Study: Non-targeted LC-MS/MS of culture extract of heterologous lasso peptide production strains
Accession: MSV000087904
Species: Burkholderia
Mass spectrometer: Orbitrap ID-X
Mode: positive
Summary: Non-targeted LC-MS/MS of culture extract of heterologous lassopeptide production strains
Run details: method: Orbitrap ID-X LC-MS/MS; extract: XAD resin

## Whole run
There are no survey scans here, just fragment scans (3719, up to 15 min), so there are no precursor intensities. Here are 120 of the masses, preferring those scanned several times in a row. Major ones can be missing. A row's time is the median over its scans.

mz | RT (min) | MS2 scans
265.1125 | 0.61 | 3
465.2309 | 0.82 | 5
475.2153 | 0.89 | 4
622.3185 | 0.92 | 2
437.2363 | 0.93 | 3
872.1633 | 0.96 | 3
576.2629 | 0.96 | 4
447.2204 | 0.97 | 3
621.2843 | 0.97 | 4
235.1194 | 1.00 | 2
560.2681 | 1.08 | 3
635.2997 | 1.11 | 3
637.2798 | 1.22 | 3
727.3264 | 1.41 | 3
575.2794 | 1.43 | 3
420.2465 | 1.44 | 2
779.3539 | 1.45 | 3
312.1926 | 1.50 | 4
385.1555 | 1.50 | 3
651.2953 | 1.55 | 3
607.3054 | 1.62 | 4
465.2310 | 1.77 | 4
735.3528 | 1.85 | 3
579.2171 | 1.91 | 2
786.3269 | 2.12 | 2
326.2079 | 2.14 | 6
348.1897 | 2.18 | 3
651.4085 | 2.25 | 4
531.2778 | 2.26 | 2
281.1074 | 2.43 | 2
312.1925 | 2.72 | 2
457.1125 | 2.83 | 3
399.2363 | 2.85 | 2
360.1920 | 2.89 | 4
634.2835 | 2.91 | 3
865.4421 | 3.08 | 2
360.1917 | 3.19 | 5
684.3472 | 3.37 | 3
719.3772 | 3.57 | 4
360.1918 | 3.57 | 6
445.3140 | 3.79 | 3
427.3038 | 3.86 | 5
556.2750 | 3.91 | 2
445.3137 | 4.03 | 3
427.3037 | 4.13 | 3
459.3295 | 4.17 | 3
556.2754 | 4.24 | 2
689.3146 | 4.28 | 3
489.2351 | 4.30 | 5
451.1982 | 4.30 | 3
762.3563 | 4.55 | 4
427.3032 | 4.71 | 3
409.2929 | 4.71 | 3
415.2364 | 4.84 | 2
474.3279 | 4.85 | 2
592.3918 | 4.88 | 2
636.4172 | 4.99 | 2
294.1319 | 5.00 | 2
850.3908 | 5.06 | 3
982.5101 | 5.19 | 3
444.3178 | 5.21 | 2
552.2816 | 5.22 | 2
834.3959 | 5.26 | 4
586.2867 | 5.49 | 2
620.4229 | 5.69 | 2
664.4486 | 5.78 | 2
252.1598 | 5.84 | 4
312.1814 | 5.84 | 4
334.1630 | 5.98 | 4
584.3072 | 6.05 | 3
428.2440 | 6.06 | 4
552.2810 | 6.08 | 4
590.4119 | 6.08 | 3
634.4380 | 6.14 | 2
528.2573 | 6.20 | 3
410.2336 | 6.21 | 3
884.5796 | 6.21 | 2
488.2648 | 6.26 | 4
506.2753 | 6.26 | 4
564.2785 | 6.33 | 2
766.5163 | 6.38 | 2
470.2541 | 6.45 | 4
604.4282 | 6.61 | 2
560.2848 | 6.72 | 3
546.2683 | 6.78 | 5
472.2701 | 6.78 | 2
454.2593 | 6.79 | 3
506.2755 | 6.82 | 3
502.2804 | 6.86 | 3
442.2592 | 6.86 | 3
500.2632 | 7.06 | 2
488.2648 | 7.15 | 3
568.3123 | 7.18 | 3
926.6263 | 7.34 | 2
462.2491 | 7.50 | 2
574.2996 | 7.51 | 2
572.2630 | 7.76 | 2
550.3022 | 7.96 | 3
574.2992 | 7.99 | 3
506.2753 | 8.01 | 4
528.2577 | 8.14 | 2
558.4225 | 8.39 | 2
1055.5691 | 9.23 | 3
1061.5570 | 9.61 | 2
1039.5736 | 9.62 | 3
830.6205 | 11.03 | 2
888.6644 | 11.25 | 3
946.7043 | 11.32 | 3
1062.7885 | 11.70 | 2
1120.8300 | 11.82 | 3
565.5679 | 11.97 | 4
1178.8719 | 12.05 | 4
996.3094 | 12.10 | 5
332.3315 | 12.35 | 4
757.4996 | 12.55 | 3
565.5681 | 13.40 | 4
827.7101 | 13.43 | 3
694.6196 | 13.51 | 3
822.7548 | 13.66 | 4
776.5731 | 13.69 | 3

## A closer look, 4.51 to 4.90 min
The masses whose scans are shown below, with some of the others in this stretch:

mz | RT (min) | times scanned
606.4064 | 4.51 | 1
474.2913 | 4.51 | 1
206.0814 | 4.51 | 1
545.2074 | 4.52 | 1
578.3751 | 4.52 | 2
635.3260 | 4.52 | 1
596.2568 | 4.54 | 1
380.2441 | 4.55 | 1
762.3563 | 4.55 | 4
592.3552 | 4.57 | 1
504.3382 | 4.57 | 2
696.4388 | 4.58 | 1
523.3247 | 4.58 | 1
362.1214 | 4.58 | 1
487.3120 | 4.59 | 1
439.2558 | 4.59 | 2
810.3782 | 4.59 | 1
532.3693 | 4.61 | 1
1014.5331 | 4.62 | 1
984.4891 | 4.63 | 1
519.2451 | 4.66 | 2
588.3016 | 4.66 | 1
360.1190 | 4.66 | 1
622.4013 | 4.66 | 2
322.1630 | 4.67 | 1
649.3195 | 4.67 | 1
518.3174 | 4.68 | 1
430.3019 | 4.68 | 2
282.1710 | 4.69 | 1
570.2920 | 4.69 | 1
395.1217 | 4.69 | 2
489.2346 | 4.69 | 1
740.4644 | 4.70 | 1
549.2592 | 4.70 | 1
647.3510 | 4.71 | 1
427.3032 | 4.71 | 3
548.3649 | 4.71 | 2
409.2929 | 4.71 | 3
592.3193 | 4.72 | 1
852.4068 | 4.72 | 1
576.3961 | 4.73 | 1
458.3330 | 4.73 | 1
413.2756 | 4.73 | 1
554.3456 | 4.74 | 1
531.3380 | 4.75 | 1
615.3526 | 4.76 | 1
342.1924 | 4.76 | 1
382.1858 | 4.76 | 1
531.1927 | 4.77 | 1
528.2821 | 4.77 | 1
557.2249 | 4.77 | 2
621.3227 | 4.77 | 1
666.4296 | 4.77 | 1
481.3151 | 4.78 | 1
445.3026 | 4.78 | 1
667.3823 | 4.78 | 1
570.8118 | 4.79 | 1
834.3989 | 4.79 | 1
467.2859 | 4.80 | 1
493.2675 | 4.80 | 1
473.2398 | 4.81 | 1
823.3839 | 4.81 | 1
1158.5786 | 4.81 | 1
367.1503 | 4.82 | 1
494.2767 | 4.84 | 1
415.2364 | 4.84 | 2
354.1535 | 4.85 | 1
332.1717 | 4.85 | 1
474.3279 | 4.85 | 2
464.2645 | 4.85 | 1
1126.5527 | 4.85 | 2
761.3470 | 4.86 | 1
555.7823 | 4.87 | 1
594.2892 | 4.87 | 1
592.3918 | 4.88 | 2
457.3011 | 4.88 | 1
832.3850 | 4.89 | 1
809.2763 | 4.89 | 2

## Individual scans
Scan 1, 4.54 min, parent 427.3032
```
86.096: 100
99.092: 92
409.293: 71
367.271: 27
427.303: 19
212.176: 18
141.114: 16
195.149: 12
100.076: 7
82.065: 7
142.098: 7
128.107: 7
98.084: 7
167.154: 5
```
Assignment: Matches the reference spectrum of leupeptin. Formula C20H38N6O4, ion [M+H]+, structure CC(C)CC(NC(C)=O)C(=O)NC(CC(C)C)C(=O)NC(C=O)CCCN=C(N)N. Stereochemistry is not determined. Class: Carboxylic acids and derivatives.
Peak assignments:
- m/z 82.065 C5H8N+
- m/z 86.096 C5H12N+
- m/z 99.092 C5H11N2+
- m/z 100.076 C5H10NO+
- m/z 128.107 C7H14NO+
- m/z 141.114 C6H13N4+
- m/z 142.098 C6H12N3O+
- m/z 167.154 C10H19N2+
- m/z 195.149 C11H19N2O+
- m/z 212.176 C11H22N3O+
- m/z 367.271 C19H35N4O3+ (CH4N2O lost)
- m/z 409.293 C20H37N6O3+ (H2O lost)
- m/z 427.303 precursor

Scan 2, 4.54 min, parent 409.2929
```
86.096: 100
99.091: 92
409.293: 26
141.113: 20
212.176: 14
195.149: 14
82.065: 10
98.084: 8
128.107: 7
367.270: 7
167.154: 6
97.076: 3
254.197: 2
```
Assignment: Comes out with scan 1, and the two masses fit one molecule, C20H38N6O4, as [M+H]+ there and [M+H-H2O]+ here. That would make the ion C20H37N6O3+.
Peak assignments:
- m/z 82.065 C5H8N+
- m/z 86.096 C5H12N+
- m/z 99.091 C5H11N2+
- m/z 128.107 C7H14NO+
- m/z 141.113 C6H13N4+
- m/z 167.154 C10H19N2+
- m/z 195.149 C11H19N2O+
- m/z 212.176 C11H22N3O+ (C9H15N3O2 lost)
- m/z 367.270 C19H35N4O3+ (CH2N2 lost)
- m/z 409.293 precursor

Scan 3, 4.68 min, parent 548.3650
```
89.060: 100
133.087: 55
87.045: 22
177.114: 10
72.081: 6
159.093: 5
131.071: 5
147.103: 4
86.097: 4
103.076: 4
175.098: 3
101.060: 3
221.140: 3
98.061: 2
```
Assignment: Ion C24H54NO12+, likely [M+NH4]+ of C24H50O12; structure open. Likely class: Organooxygen compounds.
Chance of each structure for C24H50O12 [M+NH4]+:
- CCOCCOCCOCCOCCOCCOCCOCCOCCOCCOCCOCCO (in silico) (0.13)
- other (0.87)
Peak assignments:
- m/z 87.045 C4H7O2+
- m/z 89.060 C4H9O2+
- m/z 103.076 C5H11O2+
- m/z 131.071 C6H11O3+

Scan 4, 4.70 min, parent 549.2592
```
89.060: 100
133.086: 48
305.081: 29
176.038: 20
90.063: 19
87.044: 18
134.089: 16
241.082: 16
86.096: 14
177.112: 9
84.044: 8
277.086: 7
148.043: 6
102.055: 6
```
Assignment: By mass alone: 102.055 C4H8NO2+, 89.060 C4H9O2+, 87.044 C4H7O2+, 86.096 C5H12N+, 84.044 C4H6NO+. Formula: undetermined. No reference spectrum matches.

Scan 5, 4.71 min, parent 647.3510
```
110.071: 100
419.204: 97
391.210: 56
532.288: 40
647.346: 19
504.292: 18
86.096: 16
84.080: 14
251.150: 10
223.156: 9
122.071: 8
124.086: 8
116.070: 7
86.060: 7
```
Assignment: Ion C30H47N8O8+, likely [M+H]+ of C30H46N8O8; structure open. Likely class: Polypeptides.
Peak assignments:
- m/z 84.080 C5H10N+
- m/z 86.060 C4H8NO+
- m/z 86.096 C5H12N+
- m/z 110.071 C5H8N3+
- m/z 116.070 C5H10NO2+
- m/z 122.071 C6H8N3+
- m/z 124.086 C6H10N3+
- m/z 223.156 C11H19N4O+
- m/z 251.150 C12H19N4O2+
- m/z 391.210 C18H27N6O4+
- m/z 419.204 C19H27N6O5+
- m/z 504.292 C24H38N7O5+ (C6H9NO3 lost)
- m/z 532.288 C25H38N7O6+ (C5H9NO2 lost)
- m/z 647.346 precursor

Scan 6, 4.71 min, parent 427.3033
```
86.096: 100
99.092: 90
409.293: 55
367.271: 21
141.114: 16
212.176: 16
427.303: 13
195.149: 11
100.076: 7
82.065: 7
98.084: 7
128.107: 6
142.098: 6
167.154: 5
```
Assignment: Level 2: leupeptin | C20H38N6O4 | [M+H]+ | CC(=O)NC(CC(C)C)C(=O)NC(CC(C)C)C(=O)NC(C=O)CCCN=C(N)N Isomers are not excluded. (Organic acids and derivatives > Carboxylic acids and derivatives).
Peak assignments:
- m/z 82.065 C5H8N+
- m/z 86.096 C5H12N+
- m/z 99.092 C5H11N2+
- m/z 100.076 C5H10NO+
- m/z 128.107 C7H14NO+
- m/z 141.114 C6H13N4+
- m/z 142.098 C6H12N3O+
- m/z 167.154 C10H19N2+
- m/z 195.149 C11H19N2O+
- m/z 212.176 C11H22N3O+
- m/z 367.271 C19H35N4O3+ (CH4N2O lost)
- m/z 409.293 C20H37N6O3+ (H2O lost)
- m/z 427.303 precursor

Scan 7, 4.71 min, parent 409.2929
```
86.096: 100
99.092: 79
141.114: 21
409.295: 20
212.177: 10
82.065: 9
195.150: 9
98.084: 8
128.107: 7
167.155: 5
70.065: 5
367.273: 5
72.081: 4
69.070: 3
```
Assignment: Elutes with scan 1, and the two masses fit one molecule, C20H38N6O4, as [M+H]+ there and [M+H-H2O]+ here. That would make the ion C20H37N6O3+.
Peak assignments:
- m/z 82.065 C5H8N+
- m/z 86.096 C5H12N+
- m/z 99.092 C5H11N2+
- m/z 128.107 C7H14NO+
- m/z 141.114 C6H13N4+
- m/z 167.155 C10H19N2+
- m/z 195.150 C11H19N2O+
- m/z 212.177 C11H22N3O+ (C9H15N3O2 lost)
- m/z 409.295 precursor

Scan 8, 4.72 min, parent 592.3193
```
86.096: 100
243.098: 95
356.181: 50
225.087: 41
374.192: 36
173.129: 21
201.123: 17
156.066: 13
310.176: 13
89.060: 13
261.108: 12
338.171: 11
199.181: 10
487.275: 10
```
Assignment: By mass alone: 173.129 C8H17N2O2+, 156.066 C7H10NO3+, 89.060 C4H9O2+, 86.096 C5H12N+. Formula: undetermined. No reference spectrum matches.

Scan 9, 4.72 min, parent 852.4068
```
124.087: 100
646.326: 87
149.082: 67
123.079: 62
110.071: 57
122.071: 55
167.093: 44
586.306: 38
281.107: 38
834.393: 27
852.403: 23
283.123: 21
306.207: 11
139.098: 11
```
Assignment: Losses from the precursor: H2O to 834.393. By mass alone: 167.093 C7H11N4O+, 149.082 C7H9N4+, 139.098 C6H11N4+, 124.087 C6H10N3+, 122.071 C6H8N3+, 110.071 C5H8N3+. Formula: undetermined. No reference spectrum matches.

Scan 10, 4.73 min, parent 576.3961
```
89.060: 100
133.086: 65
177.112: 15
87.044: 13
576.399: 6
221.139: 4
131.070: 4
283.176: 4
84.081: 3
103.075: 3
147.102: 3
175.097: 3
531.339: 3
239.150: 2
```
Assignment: Ion C26H58NO12+, likely [M+NH4]+ of C26H54O12; structure open. Likely class: Organooxygen compounds.
Chance of each structure for C26H54O12 [M+NH4]+:
- COCCOCCOCCOCCOCCOCCOCCOCCOCCOCCOCCOC(C)C (0.21)
- CCCOCCOCCOCCOCCOCCOCCOCCOCCOCCOCCOCCOC (0.09)
- CCCOCCOCCOCCOCC(COCCOCCOCCOC)OCCOCCOCCOC (0.04)
- other (0.66)
Peak assignments:
- m/z 87.044 C4H7O2+
- m/z 89.060 C4H9O2+
- m/z 177.112 C8H17O4+
- m/z 576.399 precursor

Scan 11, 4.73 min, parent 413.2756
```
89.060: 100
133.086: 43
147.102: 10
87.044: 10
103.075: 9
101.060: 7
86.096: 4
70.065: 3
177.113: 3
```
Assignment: Ion C19H41O9+, likely [M+H]+ of C19H40O9; structure open. Likely class: Organooxygen compounds.
Peak assignments:
- m/z 87.044 C4H7O2+
- m/z 89.060 C4H9O2+
- m/z 101.060 C5H9O2+
- m/z 103.075 C5H11O2+
- m/z 147.102 C7H15O3+

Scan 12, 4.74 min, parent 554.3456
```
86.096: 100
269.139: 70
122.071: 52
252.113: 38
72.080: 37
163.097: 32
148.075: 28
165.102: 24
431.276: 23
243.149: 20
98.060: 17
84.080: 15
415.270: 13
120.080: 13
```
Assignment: By mass alone: 122.071 C6H8N3+, 120.080 C8H10N+, 86.096 C5H12N+, 84.080 C5H10N+, 72.080 C4H10N+. Candidate ion formulas, none certain: C29H44N7O4+ 0.10. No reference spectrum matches.

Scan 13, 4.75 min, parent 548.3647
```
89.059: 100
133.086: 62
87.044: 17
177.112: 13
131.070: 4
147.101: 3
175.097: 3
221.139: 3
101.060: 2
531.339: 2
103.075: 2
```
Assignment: Ion C24H54NO12+, likely [M+NH4]+ of C24H50O12; structure open. Likely class: Organooxygen compounds.
Chance of each structure for C24H50O12 [M+NH4]+:
- CCOCCOCCOCCOCCOCCOCCOCCOCCOCCOCCOCCO (in silico) (0.13)
- other (0.87)
Peak assignments:
- m/z 87.044 C4H7O2+
- m/z 89.059 C4H9O2+
- m/z 131.070 C6H11O3+
- m/z 177.112 C8H17O4+

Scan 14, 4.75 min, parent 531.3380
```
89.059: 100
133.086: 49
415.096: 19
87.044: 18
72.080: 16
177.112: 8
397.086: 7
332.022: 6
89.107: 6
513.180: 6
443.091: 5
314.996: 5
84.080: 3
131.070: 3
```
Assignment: Comes out with scan 3, and together they fit one molecule, C24H50O12, as [M+NH4]+ there and [M+H]+ here. The ion is then C24H51O12+.
Peak assignments:
- m/z 87.044 C4H7O2+
- m/z 89.059 C4H9O2+
- m/z 177.112 C8H17O4+

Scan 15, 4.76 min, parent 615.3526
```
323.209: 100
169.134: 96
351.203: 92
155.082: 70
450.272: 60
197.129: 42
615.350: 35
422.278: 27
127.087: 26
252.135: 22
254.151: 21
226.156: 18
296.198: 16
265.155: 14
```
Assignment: By mass alone: 169.134 C9H17N2O+, 155.082 C7H11N2O2+, 127.087 C6H11N2O+. Formula: undetermined. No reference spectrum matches.

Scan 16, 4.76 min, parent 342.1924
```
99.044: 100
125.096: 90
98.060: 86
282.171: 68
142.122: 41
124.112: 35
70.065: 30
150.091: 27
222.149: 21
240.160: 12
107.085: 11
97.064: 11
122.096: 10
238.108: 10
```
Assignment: Ion C17H28NO6+, likely [M+H]+ of C17H27NO6; structure open.
Peak assignments:
- m/z 70.065 C4H8N+
- m/z 97.064 C6H9O+
- m/z 98.060 C5H8NO+
- m/z 99.044 C5H7O2+
- m/z 107.085 C8H11+
- m/z 122.096 C8H12N+
- m/z 124.112 C8H14N+
- m/z 125.096 C8H13O+
- m/z 142.122 C8H16NO+
- m/z 150.091 C9H12NO+ (C8H16O5 lost)
- m/z 222.149 C13H20NO2+ (C4H8O4 lost)
- m/z 238.108 C12H16NO4+ (C5H12O2 lost)
- m/z 240.160 C13H22NO3+ (C4H6O3 lost)
- m/z 282.171 C15H24NO4+ (C2H4O2 lost)

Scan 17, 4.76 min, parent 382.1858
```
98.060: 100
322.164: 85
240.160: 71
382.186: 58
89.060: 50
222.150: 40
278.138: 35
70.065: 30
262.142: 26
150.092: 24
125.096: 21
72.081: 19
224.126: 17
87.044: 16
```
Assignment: Losses from the precursor: C2H4O2 to 322.164. Candidate ion formulas, none certain: C19H28NO7+ 0.50. If C19H28NO7+: fragment formulas: 322.164 C17H24NO5+, 278.138 C15H20NO4+, 240.160 C13H22NO3+, 222.150 C13H20NO2+, 150.092 C9H12NO+, 125.096 C8H13O+, 89.060 C4H9O2+, 87.044 C4H7O2+. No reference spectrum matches.

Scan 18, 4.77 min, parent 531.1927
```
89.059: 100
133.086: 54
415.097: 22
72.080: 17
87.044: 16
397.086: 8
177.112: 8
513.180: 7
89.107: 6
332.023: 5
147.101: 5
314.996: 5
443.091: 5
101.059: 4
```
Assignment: By mass alone: 89.107 C4H13N2+, 89.059 C4H9O2+, 87.044 C4H7O2+, 72.080 C4H10N+. Formula: undetermined. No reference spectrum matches.

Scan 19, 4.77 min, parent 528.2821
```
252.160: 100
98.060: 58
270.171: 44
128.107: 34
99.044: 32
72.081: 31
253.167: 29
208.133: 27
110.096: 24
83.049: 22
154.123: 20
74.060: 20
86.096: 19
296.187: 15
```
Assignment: Best ion formula, uncertain: C27H38N5O6+. Another ion of the same compound would help confirm this.
Peak assignments:
- m/z 72.081 C4H10N+
- m/z 74.060 C3H8NO+
- m/z 83.049 C5H7O+
- m/z 86.096 C5H12N+
- m/z 98.060 C5H8NO+
- m/z 99.044 C5H7O2+
- m/z 110.096 C7H12N+
- m/z 128.107 C7H14NO+
- m/z 154.123 C9H16NO+
- m/z 208.133 C12H18NO2+
- m/z 252.160 C14H22NO3+
- m/z 253.167 C14H23NO3+•

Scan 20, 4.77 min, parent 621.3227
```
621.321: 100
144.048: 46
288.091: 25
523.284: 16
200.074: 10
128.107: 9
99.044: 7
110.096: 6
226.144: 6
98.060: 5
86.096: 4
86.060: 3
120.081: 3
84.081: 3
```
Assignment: By mass alone: 120.081 C8H10N+, 110.096 C7H12N+, 98.060 C5H8NO+, 86.096 C5H12N+, 86.060 C4H8NO+, 84.081 C5H10N+. Formula: undetermined. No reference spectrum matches.

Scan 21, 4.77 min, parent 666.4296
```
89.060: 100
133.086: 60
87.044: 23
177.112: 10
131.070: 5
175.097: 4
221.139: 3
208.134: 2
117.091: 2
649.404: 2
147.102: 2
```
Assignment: Ion C29H64NO15+, likely [M+NH4]+ of C29H60O15; structure open. Likely class: Organooxygen compounds.
Chance of each structure for C29H60O15 [M+NH4]+:
- COCCOCCOCCOCCOCCOCCOCCOCCOCCOCCOCCOCCOCCOCCO (0.16)
- OCCOCCOCCOCCOCCOCCOCCCOCCOCCOCCOCCOCCOCCOCCO (in silico) (0.06)
- other (0.78)
Peak assignments:
- m/z 87.044 C4H7O2+
- m/z 89.060 C4H9O2+
- m/z 131.070 C6H11O3+
- m/z 177.112 C8H17O4+

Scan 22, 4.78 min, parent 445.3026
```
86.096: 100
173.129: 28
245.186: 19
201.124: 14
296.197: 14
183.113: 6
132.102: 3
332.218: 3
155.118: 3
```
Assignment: Ion C21H41N4O6+, likely [M+H]+ of C21H40N4O6; structure open.
Peak assignments:
- m/z 86.096 C5H12N+
- m/z 173.129 C8H17N2O2+
- m/z 183.113 C9H15N2O2+
- m/z 201.124 C9H17N2O3+
- m/z 245.186 C12H25N2O3+
- m/z 296.197 C15H26N3O3+ (C6H15NO3 lost)

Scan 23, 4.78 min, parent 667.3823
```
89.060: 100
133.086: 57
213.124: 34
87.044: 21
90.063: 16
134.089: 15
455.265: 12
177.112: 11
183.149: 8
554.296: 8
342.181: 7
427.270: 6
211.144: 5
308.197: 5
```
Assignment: By mass alone: 89.060 C4H9O2+, 87.044 C4H7O2+. Formula: undetermined. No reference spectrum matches.

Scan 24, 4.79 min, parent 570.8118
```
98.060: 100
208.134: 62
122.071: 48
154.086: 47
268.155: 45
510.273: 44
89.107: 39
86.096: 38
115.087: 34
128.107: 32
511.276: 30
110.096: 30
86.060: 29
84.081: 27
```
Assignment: By mass alone: 154.086 C8H12NO2+, 128.107 C7H14NO+, 122.071 C6H8N3+, 115.087 C5H11N2O+, 110.096 C7H12N+, 98.060 C5H8NO+, 89.107 C4H13N2+, 86.096 C5H12N+, 86.060 C4H8NO+, 84.081 C5H10N+. Formula: undetermined. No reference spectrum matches.

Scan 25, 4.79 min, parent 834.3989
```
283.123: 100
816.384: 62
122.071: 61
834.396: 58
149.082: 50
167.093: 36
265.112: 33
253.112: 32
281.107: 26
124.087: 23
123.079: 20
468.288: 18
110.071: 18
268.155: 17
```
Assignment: By mass alone: 124.087 C6H10N3+, 122.071 C6H8N3+, 110.071 C5H8N3+. Formula: undetermined. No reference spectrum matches.

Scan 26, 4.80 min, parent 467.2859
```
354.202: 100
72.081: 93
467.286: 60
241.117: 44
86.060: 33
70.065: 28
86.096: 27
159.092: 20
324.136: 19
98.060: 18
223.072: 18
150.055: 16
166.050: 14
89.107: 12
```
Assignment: Appears at about the same time as scan 22, and together they fit one molecule, C21H40N4O6, as [M+H]+ there and [M+Na]+ here. The ion is then C21H40N4NaO6+.
Peak assignments:
- m/z 70.065 C4H8N+
- m/z 72.081 C4H10N+
- m/z 86.060 C4H8NO+
- m/z 86.096 C5H12N+
- m/z 89.107 C4H13N2+
- m/z 98.060 C5H8NO+
- m/z 150.055 C8H8NO2+
- m/z 159.092 C10H11N2+
- m/z 166.050 C8H8NO3+
- m/z 241.117 C9H18N2NaO4+
- m/z 467.286 precursor

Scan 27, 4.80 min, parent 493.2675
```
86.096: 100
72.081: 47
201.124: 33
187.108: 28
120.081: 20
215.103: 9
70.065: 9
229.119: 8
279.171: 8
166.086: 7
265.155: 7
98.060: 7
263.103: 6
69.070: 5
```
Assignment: Ion C24H37N4O7+, likely [M+H]+ of C24H36N4O7; structure open. Likely class: Polypeptides.
Peak assignments:
- m/z 69.070 C5H9+
- m/z 70.065 C4H8N+
- m/z 72.081 C4H10N+
- m/z 86.096 C5H12N+
- m/z 98.060 C5H8NO+
- m/z 120.081 C8H10N+
- m/z 166.086 C9H12NO2+
- m/z 187.108 C8H15N2O3+
- m/z 201.124 C9H17N2O3+
- m/z 215.103 C9H15N2O4+
- m/z 229.119 C10H17N2O4+
- m/z 263.103 C13H15N2O4+
- m/z 265.155 C14H21N2O3+
- m/z 279.171 C15H23N2O3+

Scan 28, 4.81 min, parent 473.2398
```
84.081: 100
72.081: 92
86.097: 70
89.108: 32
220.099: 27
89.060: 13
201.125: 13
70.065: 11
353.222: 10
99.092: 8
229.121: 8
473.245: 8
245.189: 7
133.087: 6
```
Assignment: Ion C24H33N4O6+, likely [M+H]+ of C24H32N4O6; structure open. Likely class: Benzene and substituted derivatives.
Chance of each structure for C24H32N4O6 [M+H]+:
- NCCCCNC(=O)C(CCCCNC(=O)c1ccccc1O)NC(=O)c1cccc(O)c1O (in silico) (0.16)
- NCCCCNC(=O)C(CCCCNC(=O)c1cccc(O)c1O)NC(=O)c1ccccc1O (in silico) (0.05)
- other (0.79)
Peak assignments:
- m/z 70.065 C4H8N+
- m/z 72.081 C4H10N+
- m/z 84.081 C5H10N+
- m/z 86.097 C5H12N+
- m/z 89.108 C4H13N2+
- m/z 99.092 C5H11N2+
- m/z 201.125 C12H15N3+•
- m/z 220.099 C15H12N2+•
- m/z 353.222 C22H29N2O2+ (C2H4N2O4 lost)
- m/z 473.245 precursor

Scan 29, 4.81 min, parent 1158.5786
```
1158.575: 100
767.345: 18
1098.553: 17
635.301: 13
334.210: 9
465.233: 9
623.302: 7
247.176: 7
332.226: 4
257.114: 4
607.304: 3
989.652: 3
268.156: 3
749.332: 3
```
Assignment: Losses from the precursor: C2H4O2 to 1098.553. Formula: undetermined. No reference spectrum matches.

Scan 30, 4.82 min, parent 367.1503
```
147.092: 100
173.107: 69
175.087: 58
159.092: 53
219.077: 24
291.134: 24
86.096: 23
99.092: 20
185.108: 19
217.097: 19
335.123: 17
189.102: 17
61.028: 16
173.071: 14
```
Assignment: Best ion formula, uncertain: C17H23N2O7+.
Peak assignments:
- m/z 61.028 C2H5O2+
- m/z 86.096 C5H12N+
- m/z 99.092 C5H11N2+
- m/z 147.092 C9H11N2+
- m/z 159.092 C10H11N2+
- m/z 173.071 C10H9N2O+ (C7H14O6 lost)
- m/z 173.107 C11H13N2+ (C6H10O7 lost)
- m/z 175.087 C10H11N2O+ (C7H12O6 lost)
- m/z 185.108 C12H13N2+ (C5H10O7 lost)
- m/z 189.102 C11H13N2O+ (C6H10O6 lost)
- m/z 217.097 C12H13N2O2+ (C5H10O5 lost)
- m/z 219.077 C11H11N2O3+ (C6H12O4 lost)
- m/z 291.134 C15H19N2O4+ (C2H4O3 lost)
- m/z 335.123 C16H19N2O6+ (CH4O lost)

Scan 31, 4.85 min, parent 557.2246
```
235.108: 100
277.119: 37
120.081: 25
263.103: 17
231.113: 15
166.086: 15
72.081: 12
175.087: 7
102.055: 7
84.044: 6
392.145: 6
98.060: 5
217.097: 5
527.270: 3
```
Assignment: Ion C27H33N4O9+, likely [M+H]+ of C27H32N4O9; structure open. Likely class: Polypeptides.
Chance of each structure for C27H32N4O9 [M+H]+:
- COC(=O)C(Cc1ccccc1)NC(=O)C(CC(=O)O)NC(=O)C(Cc1ccccc1)NC(=O)C(N)CC(=O)O (in silico) (0.15)
- other (0.85)
Peak assignments:
- m/z 72.081 C4H10N+
- m/z 84.044 C4H6NO+
- m/z 98.060 C5H8NO+
- m/z 102.055 C4H8NO2+
- m/z 120.081 C8H10N+
- m/z 166.086 C9H12NO2+
- m/z 175.087 C10H11N2O+
- m/z 217.097 C12H13N2O2+
- m/z 231.113 C13H15N2O2+
- m/z 235.108 C12H15N2O3+
- m/z 263.103 C13H15N2O4+
- m/z 277.119 C14H17N2O4+
- m/z 392.145 C18H22N3O7+ (C9H11NO2 lost)

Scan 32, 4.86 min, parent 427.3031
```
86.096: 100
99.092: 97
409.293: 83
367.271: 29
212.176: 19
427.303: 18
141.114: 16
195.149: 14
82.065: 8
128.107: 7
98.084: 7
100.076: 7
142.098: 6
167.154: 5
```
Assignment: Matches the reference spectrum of leupeptin. Formula C20H38N6O4, ion [M+H]+, structure CC(=O)NC(CC(C)C)C(=O)NC(CC(C)C)C(=O)NC(C=O)CCCN=C(N)N. No standard was run, so an isomer is possible. Compound class: Organic acids and derivatives / Carboxylic acids and derivatives.
Peak assignments:
- m/z 82.065 C5H8N+
- m/z 86.096 C5H12N+
- m/z 99.092 C5H11N2+
- m/z 100.076 C5H10NO+
- m/z 128.107 C7H14NO+
- m/z 141.114 C6H13N4+
- m/z 142.098 C6H12N3O+
- m/z 167.154 C10H19N2+
- m/z 195.149 C11H19N2O+
- m/z 212.176 C11H22N3O+
- m/z 367.271 C19H35N4O3+ (CH4N2O lost)
- m/z 409.293 C20H37N6O3+ (H2O lost)
- m/z 427.303 precursor

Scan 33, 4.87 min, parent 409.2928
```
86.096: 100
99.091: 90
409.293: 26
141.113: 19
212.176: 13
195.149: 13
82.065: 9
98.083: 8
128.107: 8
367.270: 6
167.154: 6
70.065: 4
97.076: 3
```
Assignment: This mass peaks at the same time as that of scan 1, and the two masses fit one molecule, C20H38N6O4, as [M+H]+ there and [M+H-H2O]+ here. So this ion is probably C20H37N6O3+.
Peak assignments:
- m/z 82.065 C5H8N+
- m/z 86.096 C5H12N+
- m/z 99.091 C5H11N2+
- m/z 128.107 C7H14NO+
- m/z 141.113 C6H13N4+
- m/z 167.154 C10H19N2+
- m/z 195.149 C11H19N2O+
- m/z 212.176 C11H22N3O+ (C9H15N3O2 lost)
- m/z 367.270 C19H35N4O3+ (CH2N2 lost)
- m/z 409.293 precursor

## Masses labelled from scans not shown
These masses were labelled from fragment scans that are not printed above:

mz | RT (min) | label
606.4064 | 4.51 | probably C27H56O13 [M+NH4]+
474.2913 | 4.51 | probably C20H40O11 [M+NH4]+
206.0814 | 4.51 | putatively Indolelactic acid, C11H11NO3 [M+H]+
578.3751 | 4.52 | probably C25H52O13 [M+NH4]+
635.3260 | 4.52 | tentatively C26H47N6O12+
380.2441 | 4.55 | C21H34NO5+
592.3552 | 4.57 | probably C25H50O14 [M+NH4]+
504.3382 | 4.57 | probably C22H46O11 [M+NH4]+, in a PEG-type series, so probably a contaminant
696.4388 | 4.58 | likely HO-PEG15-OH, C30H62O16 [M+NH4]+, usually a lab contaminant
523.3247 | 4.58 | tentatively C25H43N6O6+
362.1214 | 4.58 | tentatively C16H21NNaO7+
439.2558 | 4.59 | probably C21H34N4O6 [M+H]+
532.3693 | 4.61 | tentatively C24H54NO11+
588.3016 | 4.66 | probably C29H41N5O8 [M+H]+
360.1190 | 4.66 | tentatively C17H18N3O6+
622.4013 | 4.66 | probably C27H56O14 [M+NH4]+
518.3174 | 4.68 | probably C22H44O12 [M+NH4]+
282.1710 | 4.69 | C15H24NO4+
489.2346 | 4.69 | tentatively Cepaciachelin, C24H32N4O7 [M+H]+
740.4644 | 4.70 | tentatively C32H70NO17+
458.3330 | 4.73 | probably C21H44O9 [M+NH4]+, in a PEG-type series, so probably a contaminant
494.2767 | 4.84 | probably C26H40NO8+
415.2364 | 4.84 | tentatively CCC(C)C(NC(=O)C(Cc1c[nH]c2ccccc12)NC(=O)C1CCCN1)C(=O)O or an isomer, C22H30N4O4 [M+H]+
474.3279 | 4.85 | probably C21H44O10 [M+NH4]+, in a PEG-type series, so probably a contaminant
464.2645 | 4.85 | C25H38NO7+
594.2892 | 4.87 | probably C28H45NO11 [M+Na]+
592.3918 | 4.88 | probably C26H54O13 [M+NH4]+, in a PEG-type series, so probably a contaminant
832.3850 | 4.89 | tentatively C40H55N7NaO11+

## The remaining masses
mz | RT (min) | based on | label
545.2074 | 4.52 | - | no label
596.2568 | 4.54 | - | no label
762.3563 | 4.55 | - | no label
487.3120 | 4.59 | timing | probably [M+H]+ of the molecule that gives 504.3382 (C22H46O11), in a PEG-type series, so probably a contaminant
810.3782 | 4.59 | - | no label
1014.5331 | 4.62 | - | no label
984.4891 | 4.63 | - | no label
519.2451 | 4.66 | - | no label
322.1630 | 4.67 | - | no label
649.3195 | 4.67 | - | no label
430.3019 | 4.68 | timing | probably [M+NH4]+ of the molecule that gives 413.2756 (C19H40O9)
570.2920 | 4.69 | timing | probably [M+H-H2O]+ of the molecule that gives 588.3016 (C29H41N5O8)
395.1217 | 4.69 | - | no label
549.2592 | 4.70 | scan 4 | no label
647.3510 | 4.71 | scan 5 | probably C30H46N8O8 [M+H]+
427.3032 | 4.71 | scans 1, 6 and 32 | putatively leupeptin or an isomer, C20H38N6O4 [M+H]+
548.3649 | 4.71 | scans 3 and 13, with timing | probably [M+NH4]+ of the molecule that gives 531.3380 (C24H50O12)
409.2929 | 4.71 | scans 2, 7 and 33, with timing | probably [M+H-H2O]+ of the molecule that gives 427.3032 (putatively leupeptin or an isomer)
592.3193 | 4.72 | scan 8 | no label
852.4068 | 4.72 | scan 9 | no label
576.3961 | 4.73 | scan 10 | probably C26H54O12 [M+NH4]+
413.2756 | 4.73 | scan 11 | probably C19H40O9 [M+H]+
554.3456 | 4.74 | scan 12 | no label
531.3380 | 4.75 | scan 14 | probably C24H50O12 [M+H]+
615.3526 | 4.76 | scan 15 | no label
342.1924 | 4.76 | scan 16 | probably C17H27NO6 [M+H]+
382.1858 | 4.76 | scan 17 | no label
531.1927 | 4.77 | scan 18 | no label
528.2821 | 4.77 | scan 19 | tentatively C27H38N5O6+
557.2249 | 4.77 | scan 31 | probably C27H32N4O9 [M+H]+
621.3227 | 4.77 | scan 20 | no label
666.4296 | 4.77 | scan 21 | probably C29H60O15 [M+NH4]+
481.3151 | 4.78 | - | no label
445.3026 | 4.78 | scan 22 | probably C21H40N4O6 [M+H]+
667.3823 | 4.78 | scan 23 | no label
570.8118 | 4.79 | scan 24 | no label
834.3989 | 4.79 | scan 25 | no label
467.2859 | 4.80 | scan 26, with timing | probably [M+Na]+ of the molecule that gives 445.3026 (C21H40N4O6)
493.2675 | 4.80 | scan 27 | probably C24H36N4O7 [M+H]+
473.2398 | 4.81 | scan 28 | probably C24H32N4O6 [M+H]+
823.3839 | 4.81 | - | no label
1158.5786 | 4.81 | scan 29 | no label
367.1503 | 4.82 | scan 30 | tentatively C17H23N2O7+
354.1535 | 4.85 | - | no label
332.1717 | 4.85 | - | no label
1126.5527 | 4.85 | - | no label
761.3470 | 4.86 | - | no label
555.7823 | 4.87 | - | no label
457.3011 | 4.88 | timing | probably [M+H]+ of the molecule that gives 474.3279 (C21H44O10), in a PEG-type series, so probably a contaminant
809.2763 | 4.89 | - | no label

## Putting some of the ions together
- At 4.57 min, 2 masses probably come from one molecule, C22H46O11, in a PEG-type series, so probably a contaminant: 504.3382 [M+NH4]+ and 487.3120 [M+H]+.
- At 4.66 min, 2 masses probably come from one molecule, C29H41N5O8: 588.3016 [M+H]+ and 570.2920 [M+H-H2O]+.
- At 4.71 min, 2 masses probably come from one molecule, putatively leupeptin or an isomer (C20H38N6O4): 427.3032 [M+H]+ and 409.2929 [M+H-H2O]+.
- At 4.73 min, 2 masses probably come from one molecule, C19H40O9: 413.2756 [M+H]+ and 430.3019 [M+NH4]+.
- At 4.75 min, 2 masses probably come from one molecule, C24H50O12: 531.3380 [M+H]+ and 548.3649 [M+NH4]+.
- At 4.78 min, 2 masses probably come from one molecule, C21H40N4O6: 445.3026 [M+H]+ and 467.2859 [M+Na]+.
- At 4.85 min, 2 masses probably come from one molecule, C21H44O10, in a PEG-type series, so probably a contaminant: 474.3279 [M+NH4]+ and 457.3011 [M+H]+.